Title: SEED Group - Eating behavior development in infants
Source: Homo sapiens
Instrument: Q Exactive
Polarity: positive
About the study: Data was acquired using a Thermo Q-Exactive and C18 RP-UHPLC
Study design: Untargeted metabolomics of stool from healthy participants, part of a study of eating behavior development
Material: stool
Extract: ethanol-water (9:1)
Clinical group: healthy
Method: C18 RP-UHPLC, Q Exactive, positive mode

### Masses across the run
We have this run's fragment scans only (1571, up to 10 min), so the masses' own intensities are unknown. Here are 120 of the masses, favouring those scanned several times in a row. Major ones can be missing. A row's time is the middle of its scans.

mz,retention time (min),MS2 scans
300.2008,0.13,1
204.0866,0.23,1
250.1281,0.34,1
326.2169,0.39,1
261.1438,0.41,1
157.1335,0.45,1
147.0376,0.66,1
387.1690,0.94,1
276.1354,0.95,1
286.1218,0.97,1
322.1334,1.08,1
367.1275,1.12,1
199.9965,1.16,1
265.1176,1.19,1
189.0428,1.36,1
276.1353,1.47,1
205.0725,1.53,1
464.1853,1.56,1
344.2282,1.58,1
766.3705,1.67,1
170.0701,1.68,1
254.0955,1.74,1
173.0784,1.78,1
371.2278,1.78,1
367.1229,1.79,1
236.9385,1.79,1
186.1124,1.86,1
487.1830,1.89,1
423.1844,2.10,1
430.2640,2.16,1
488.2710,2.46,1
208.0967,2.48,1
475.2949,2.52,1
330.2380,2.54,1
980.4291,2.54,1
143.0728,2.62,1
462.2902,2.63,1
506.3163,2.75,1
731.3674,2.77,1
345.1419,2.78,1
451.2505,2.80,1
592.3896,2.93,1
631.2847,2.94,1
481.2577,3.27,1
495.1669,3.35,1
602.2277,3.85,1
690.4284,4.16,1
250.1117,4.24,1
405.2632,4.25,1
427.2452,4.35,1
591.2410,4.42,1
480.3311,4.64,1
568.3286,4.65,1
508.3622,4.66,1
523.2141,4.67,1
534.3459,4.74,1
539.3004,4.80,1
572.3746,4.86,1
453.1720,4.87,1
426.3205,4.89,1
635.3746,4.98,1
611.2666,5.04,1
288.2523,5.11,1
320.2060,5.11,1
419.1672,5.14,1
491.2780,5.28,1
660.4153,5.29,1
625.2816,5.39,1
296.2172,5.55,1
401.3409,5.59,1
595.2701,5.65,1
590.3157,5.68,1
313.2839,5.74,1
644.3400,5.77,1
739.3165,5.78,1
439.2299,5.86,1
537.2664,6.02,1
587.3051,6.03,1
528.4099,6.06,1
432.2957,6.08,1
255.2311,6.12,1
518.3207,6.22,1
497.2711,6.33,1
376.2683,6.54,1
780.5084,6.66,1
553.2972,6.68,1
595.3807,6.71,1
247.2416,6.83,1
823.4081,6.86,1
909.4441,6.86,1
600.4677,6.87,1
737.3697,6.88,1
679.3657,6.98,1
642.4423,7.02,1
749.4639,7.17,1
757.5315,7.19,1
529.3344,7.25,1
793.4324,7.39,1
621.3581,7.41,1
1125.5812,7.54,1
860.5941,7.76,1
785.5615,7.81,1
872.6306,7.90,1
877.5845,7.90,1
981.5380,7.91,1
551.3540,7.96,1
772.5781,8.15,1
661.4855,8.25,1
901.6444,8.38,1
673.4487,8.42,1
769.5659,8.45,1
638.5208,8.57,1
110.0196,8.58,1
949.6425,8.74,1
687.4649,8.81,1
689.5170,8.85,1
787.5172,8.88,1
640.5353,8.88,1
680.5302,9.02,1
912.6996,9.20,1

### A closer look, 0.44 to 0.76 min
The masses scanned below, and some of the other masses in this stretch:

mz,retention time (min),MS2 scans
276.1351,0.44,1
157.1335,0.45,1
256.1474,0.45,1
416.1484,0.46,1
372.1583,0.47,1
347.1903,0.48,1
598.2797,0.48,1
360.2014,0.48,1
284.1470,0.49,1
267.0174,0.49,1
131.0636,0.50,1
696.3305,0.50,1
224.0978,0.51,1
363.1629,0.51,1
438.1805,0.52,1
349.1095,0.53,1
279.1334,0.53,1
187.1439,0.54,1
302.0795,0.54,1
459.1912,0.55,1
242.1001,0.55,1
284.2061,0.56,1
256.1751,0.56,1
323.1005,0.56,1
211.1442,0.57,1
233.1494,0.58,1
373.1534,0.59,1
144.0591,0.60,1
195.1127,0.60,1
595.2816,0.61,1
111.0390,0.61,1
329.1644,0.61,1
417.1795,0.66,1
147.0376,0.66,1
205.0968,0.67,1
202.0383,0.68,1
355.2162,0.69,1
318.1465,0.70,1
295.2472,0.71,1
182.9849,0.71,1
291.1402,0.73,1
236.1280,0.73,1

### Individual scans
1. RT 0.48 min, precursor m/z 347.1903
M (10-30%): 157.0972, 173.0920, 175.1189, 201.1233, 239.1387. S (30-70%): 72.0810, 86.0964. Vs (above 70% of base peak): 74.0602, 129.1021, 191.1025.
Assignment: Ion C14H27N4O6+, likely [M+H]+ of C14H26N4O6; structure open.
Ranked candidates for C14H26N4O6 [M+H]+: CC(NC(=O)C(NC(=O)CN)C(C)C)C(=O)NC(C(=O)O)C(C)O (in silico): 6% | CC(NC(=O)C(NC(=O)C(NC(=O)CN)C(C)C)C(C)O)C(=O)O (in silico): 5% | something else: 89%

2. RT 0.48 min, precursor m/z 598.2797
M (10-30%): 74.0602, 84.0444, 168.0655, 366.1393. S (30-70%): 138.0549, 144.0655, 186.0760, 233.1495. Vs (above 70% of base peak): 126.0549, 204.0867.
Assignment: Ion C24H44N3O14+, likely [M+H]+ of C24H43N3O14; structure open.
Ranked candidates for C24H43N3O14 [M+H]+: CCC(C)C(NC(=O)C(N)C(C)OC1OC(CO)C(O)C(OC2OC(CO)C(O)C(O)C2O)C1NC(C)=O)C(=O)O (in silico): 8% | CC(=O)NC1C(OC(C)C(N)C(=O)NC(CC(C)C)C(=O)O)OC(CO)C(O)C1OC1OC(CO)C(O)C(O)C1O (in silico): 4% | something else: 88%

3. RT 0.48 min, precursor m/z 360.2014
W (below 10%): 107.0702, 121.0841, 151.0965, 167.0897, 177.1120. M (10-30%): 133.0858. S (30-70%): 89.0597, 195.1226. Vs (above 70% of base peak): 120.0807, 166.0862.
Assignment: Precursor ion composition C17H30NO7+; no structure assigned.

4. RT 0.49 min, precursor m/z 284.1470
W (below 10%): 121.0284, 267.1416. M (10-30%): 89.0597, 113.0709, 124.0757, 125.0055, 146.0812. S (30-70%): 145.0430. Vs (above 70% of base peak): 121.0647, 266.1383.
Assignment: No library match. Formula: undetermined. Small ions: 146.0812 C6H12NO3+, 113.0709 C5H9N2O+, 89.0597 C4H9O2+.

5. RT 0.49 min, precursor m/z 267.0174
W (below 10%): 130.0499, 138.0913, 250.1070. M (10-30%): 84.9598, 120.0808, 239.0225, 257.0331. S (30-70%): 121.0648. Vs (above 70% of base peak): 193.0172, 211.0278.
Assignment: Likely metal adduct ion.

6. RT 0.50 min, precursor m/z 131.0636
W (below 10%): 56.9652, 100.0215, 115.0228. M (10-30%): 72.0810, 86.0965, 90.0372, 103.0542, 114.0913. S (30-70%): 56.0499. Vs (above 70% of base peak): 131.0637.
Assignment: Ion C5H11N2S+, likely [M+H]+ of C5H10N2S; structure open.

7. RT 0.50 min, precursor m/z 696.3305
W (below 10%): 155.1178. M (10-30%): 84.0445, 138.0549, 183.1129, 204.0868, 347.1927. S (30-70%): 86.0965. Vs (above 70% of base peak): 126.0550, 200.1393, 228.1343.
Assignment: Ion C28H50N5O15+, likely [M+H]+ of C28H49N5O15; structure open.
Ranked candidates for C28H49N5O15 [M+H]+: CC(=O)NC1C(NC(=O)CC(N)C(=O)NC(CC(C)C)C(=O)NC(C(=O)O)C(C)OC2OC(C)C(O)C(O)C2O)OC(CO)C(O)C1O (in silico): 12% | something else: 88%

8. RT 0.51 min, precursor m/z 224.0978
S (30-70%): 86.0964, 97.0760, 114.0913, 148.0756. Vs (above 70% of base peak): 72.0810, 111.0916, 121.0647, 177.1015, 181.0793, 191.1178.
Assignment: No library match. Formula: undetermined. Small ions: 111.0916 C6H11N2+, 97.0760 C5H9N2+.

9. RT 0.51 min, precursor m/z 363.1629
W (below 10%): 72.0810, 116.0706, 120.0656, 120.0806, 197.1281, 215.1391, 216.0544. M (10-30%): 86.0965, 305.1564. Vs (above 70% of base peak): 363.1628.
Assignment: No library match. Formula: undetermined. Small ions: 120.0806 C8H10N+, 120.0656 C4H10NO3+, 116.0706 C5H10NO2+, 86.0965 C5H12N+, 72.0810 C4H10N+.

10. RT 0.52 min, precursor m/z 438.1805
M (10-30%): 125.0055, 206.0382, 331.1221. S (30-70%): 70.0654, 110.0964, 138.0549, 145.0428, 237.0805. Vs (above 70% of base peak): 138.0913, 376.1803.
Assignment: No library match. Formula: undetermined. Small ions: 138.0913 C8H12NO+, 138.0549 C7H8NO2+, 110.0964 C7H12N+, 70.0654 C4H8N+.

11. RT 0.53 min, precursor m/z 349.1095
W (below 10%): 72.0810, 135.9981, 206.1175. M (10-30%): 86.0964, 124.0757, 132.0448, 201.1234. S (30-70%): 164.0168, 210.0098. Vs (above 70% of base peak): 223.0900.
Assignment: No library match. Formula: undetermined. Small ions: 124.0757 C7H10NO+, 86.0964 C5H12N+, 72.0810 C4H10N+.

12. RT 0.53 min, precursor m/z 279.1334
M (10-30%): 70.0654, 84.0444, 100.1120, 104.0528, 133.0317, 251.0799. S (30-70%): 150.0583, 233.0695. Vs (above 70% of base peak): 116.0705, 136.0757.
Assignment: Tentatively tyrosyl-proline, NC(Cc1ccc(O)cc1)C(=O)N1CCCC1C(=O)O or a related isomer (C14H18N2O4, [M+H]+). This scan alone may not settle the call.
Ranked candidates for C14H18N2O4 [M+H]+: tyrosyl-proline, NC(Cc1ccc(O)cc1)C(=O)N1CCCC1C(=O)O: 42% | something else: 58%

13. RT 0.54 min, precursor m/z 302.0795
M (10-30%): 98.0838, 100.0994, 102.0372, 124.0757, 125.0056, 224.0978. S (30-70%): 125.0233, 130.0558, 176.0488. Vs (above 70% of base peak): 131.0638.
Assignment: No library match. Candidate ion formulas, none certain: C11H16N3O5S+ 0.18. Small ions: 125.0233 C6H5O3+, 124.0757 C7H10NO+.

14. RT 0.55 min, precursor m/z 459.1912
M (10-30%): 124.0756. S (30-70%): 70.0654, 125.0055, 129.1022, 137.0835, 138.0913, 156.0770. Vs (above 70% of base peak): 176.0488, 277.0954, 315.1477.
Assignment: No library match. Formula: undetermined. Small ions: 156.0770 C6H10N3O2+, 138.0913 C8H12NO+, 129.1022 C6H13N2O+, 124.0756 C7H10NO+, 70.0654 C4H8N+.

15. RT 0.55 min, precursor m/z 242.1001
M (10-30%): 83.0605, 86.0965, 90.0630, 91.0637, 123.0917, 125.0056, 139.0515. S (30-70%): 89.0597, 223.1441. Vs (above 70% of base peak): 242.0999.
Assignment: Tentatively pantothenic acid, CC(C)(CO)C(O)C(=O)NCCC(=O)O (C9H17NO5, [M+Na]+). This scan alone may not settle the call.
Ranked candidates for C9H17NO5 [M+Na]+: pantothenic acid, CC(C)(CO)C(O)C(=O)NCCC(=O)O: 54% | something else: 46%

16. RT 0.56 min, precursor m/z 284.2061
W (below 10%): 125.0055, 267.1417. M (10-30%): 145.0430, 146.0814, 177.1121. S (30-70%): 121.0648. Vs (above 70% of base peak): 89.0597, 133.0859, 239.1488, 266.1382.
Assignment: Ion C12H30NO6+, likely [M+NH4]+ of C12H26O6; structure open. This scan alone may not settle the call.
Ranked candidates for C12H26O6 [M+NH4]+: 3,6,9,12,15-Pentaoxaheptadecan-1-ol, CCOCCOCCOCCOCCOCCO: 49% | something else: 51%

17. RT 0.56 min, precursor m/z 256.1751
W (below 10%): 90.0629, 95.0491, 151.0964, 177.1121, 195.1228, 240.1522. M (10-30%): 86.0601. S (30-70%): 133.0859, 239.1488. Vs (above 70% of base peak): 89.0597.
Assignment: Likely pentaethylene glycol, OCCOCCOCCOCCOCCO or a close isomer (C10H22O6, [M+NH4]+).
Ranked candidates for C10H22O6 [M+NH4]+: pentaethylene glycol, OCCOCCOCCOCCOCCO: 46% | something else: 54%

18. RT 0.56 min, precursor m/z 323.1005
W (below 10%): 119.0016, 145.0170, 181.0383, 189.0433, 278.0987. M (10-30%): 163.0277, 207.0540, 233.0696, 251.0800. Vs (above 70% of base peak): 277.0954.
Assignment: Likely metal adduct ion.

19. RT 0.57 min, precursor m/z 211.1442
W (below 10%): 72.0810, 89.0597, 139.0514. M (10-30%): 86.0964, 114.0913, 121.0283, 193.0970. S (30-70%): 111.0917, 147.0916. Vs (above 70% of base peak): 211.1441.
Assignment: Best ion formula, uncertain: C11H19N2O2+.

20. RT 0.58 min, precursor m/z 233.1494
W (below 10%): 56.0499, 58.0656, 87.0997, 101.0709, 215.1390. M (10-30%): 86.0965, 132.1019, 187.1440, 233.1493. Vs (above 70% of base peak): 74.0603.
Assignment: Ion C10H21N2O4+, likely [M+H]+ of C10H20N2O4; structure open. Class: Carboxylic acids and derivatives.

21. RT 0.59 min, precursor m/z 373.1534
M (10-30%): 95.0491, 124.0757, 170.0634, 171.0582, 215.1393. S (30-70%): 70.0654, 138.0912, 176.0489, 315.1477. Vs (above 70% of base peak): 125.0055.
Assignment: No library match. Candidate ion formulas, none certain: C15H25N4O5S+ 0.25. Small ions: 138.0912 C8H12NO+, 124.0757 C7H10NO+, 95.0491 C6H7O+, 70.0654 C4H8N+.

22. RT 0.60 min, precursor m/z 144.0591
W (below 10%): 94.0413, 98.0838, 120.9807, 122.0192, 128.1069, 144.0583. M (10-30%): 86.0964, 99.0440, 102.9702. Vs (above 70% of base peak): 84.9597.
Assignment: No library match. Formula: undetermined.

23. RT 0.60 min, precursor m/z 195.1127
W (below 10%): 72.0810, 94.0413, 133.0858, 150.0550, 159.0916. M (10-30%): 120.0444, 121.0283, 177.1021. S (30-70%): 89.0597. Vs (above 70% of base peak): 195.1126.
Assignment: The ion is C10H15N2O2+.

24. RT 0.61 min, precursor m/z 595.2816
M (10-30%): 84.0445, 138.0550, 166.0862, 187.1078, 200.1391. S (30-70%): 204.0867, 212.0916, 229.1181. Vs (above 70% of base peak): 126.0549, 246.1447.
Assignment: Ion C24H43N4O13+, likely [M+H]+ of C24H42N4O13; structure open.

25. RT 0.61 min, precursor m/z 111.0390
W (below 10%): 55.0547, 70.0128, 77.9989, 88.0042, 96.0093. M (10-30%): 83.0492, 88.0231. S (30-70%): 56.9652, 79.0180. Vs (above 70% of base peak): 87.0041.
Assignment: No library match. Formula: undetermined.

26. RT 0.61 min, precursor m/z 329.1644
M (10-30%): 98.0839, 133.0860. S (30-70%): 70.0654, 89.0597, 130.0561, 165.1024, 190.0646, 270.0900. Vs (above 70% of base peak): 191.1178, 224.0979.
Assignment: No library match. Formula: undetermined. Precursor loses C3H9N to 270.0900. Small ions: 165.1024 C9H13N2O+, 89.0597 C4H9O2+, 70.0654 C4H8N+.

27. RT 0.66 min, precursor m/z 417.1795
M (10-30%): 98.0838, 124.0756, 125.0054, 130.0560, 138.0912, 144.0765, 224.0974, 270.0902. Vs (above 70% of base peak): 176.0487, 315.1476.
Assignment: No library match. Candidate ion formulas, none certain: C17H29N4O6S+ 0.15. Small ions: 144.0765 C5H10N3O2+, 138.0912 C8H12NO+, 124.0756 C7H10NO+.

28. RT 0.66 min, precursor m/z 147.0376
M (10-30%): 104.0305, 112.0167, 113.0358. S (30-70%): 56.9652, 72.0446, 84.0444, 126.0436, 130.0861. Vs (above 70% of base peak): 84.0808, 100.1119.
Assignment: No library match. Formula: undetermined.

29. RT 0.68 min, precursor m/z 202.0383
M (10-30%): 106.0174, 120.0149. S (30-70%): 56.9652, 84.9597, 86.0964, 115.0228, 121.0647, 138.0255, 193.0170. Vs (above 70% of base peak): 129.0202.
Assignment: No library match. Formula: undetermined.

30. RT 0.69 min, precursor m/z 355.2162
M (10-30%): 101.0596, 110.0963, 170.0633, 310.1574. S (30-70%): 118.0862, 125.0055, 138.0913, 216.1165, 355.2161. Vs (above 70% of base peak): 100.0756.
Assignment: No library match. Candidate ion formulas, none certain: C17H31N4O2S+ 0.76. The first would be C17H30N4O2S as [M+H]+. Precursor loses C2H7N to 310.1574. Small ions: 138.0913 C8H12NO+, 118.0862 C5H12NO2+, 110.0963 C7H12N+, 101.0596 C5H9O2+, 100.0756 C5H10NO+.

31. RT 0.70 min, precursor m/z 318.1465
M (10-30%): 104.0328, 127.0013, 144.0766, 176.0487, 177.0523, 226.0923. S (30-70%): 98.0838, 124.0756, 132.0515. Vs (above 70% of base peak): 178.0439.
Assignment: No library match. Formula: undetermined. Small ions: 144.0766 C5H10N3O2+, 124.0756 C7H10NO+.

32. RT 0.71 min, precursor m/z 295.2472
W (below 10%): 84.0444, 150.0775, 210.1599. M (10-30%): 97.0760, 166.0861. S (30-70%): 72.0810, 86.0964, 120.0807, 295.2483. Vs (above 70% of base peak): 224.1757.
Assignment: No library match. Formula: undetermined. Small ions: 120.0807 C8H10N+, 97.0760 C5H9N2+, 86.0964 C5H12N+, 84.0444 C4H6NO+, 72.0810 C4H10N+.

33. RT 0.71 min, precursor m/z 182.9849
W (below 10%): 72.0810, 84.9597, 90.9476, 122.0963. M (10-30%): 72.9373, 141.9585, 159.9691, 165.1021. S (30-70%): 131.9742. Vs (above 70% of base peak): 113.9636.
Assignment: Likely inorganic or metal-containing ion.

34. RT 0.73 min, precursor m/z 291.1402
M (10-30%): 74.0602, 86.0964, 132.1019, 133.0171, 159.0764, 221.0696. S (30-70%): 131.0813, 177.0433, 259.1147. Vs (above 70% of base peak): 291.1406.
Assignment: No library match. Formula: undetermined. Precursor loses CH4O to 259.1147. Small ions: 86.0964 C5H12N+, 74.0602 C3H8NO+.

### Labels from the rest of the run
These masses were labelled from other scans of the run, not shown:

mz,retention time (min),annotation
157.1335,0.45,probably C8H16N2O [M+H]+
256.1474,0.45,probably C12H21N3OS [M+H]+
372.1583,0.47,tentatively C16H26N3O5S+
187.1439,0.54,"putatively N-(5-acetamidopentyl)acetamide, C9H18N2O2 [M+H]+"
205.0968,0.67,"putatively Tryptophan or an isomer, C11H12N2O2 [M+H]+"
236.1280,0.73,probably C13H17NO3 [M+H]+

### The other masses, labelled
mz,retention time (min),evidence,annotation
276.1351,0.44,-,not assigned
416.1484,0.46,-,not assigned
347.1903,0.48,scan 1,probably C14H26N4O6 [M+H]+
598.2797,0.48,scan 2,probably C24H43N3O14 [M+H]+
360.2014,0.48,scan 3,C17H30NO7+
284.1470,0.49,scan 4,not assigned
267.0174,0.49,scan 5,probably a metal adduct ion
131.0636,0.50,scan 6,probably C5H10N2S [M+H]+
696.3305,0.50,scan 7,probably C28H49N5O15 [M+H]+
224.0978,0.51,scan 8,not assigned
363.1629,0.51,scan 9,not assigned
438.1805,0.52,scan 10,not assigned
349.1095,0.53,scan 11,not assigned
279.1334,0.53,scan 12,"tentatively tyrosyl-proline or an isomer, C14H18N2O4 [M+H]+"
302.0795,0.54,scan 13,not assigned
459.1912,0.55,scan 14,not assigned
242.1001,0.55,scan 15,"tentatively pantothenic acid, C9H17NO5 [M+Na]+"
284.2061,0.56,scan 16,probably C12H26O6 [M+NH4]+
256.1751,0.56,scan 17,"likely pentaethylene glycol or an isomer, C10H22O6 [M+NH4]+, usually a lab contaminant"
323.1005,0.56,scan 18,probably a metal adduct ion
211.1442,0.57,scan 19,tentatively C11H19N2O2+
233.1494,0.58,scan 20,probably C10H20N2O4 [M+H]+
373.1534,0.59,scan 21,not assigned
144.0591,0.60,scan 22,not assigned
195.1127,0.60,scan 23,C10H15N2O2+
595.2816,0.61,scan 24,probably C24H42N4O13 [M+H]+
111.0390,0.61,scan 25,not assigned
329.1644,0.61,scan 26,not assigned
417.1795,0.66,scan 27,not assigned
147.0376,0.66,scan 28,not assigned
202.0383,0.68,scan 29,not assigned
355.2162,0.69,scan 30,not assigned
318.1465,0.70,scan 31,not assigned
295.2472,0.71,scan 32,not assigned
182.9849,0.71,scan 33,probably an inorganic or metal-containing ion
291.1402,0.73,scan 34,not assigned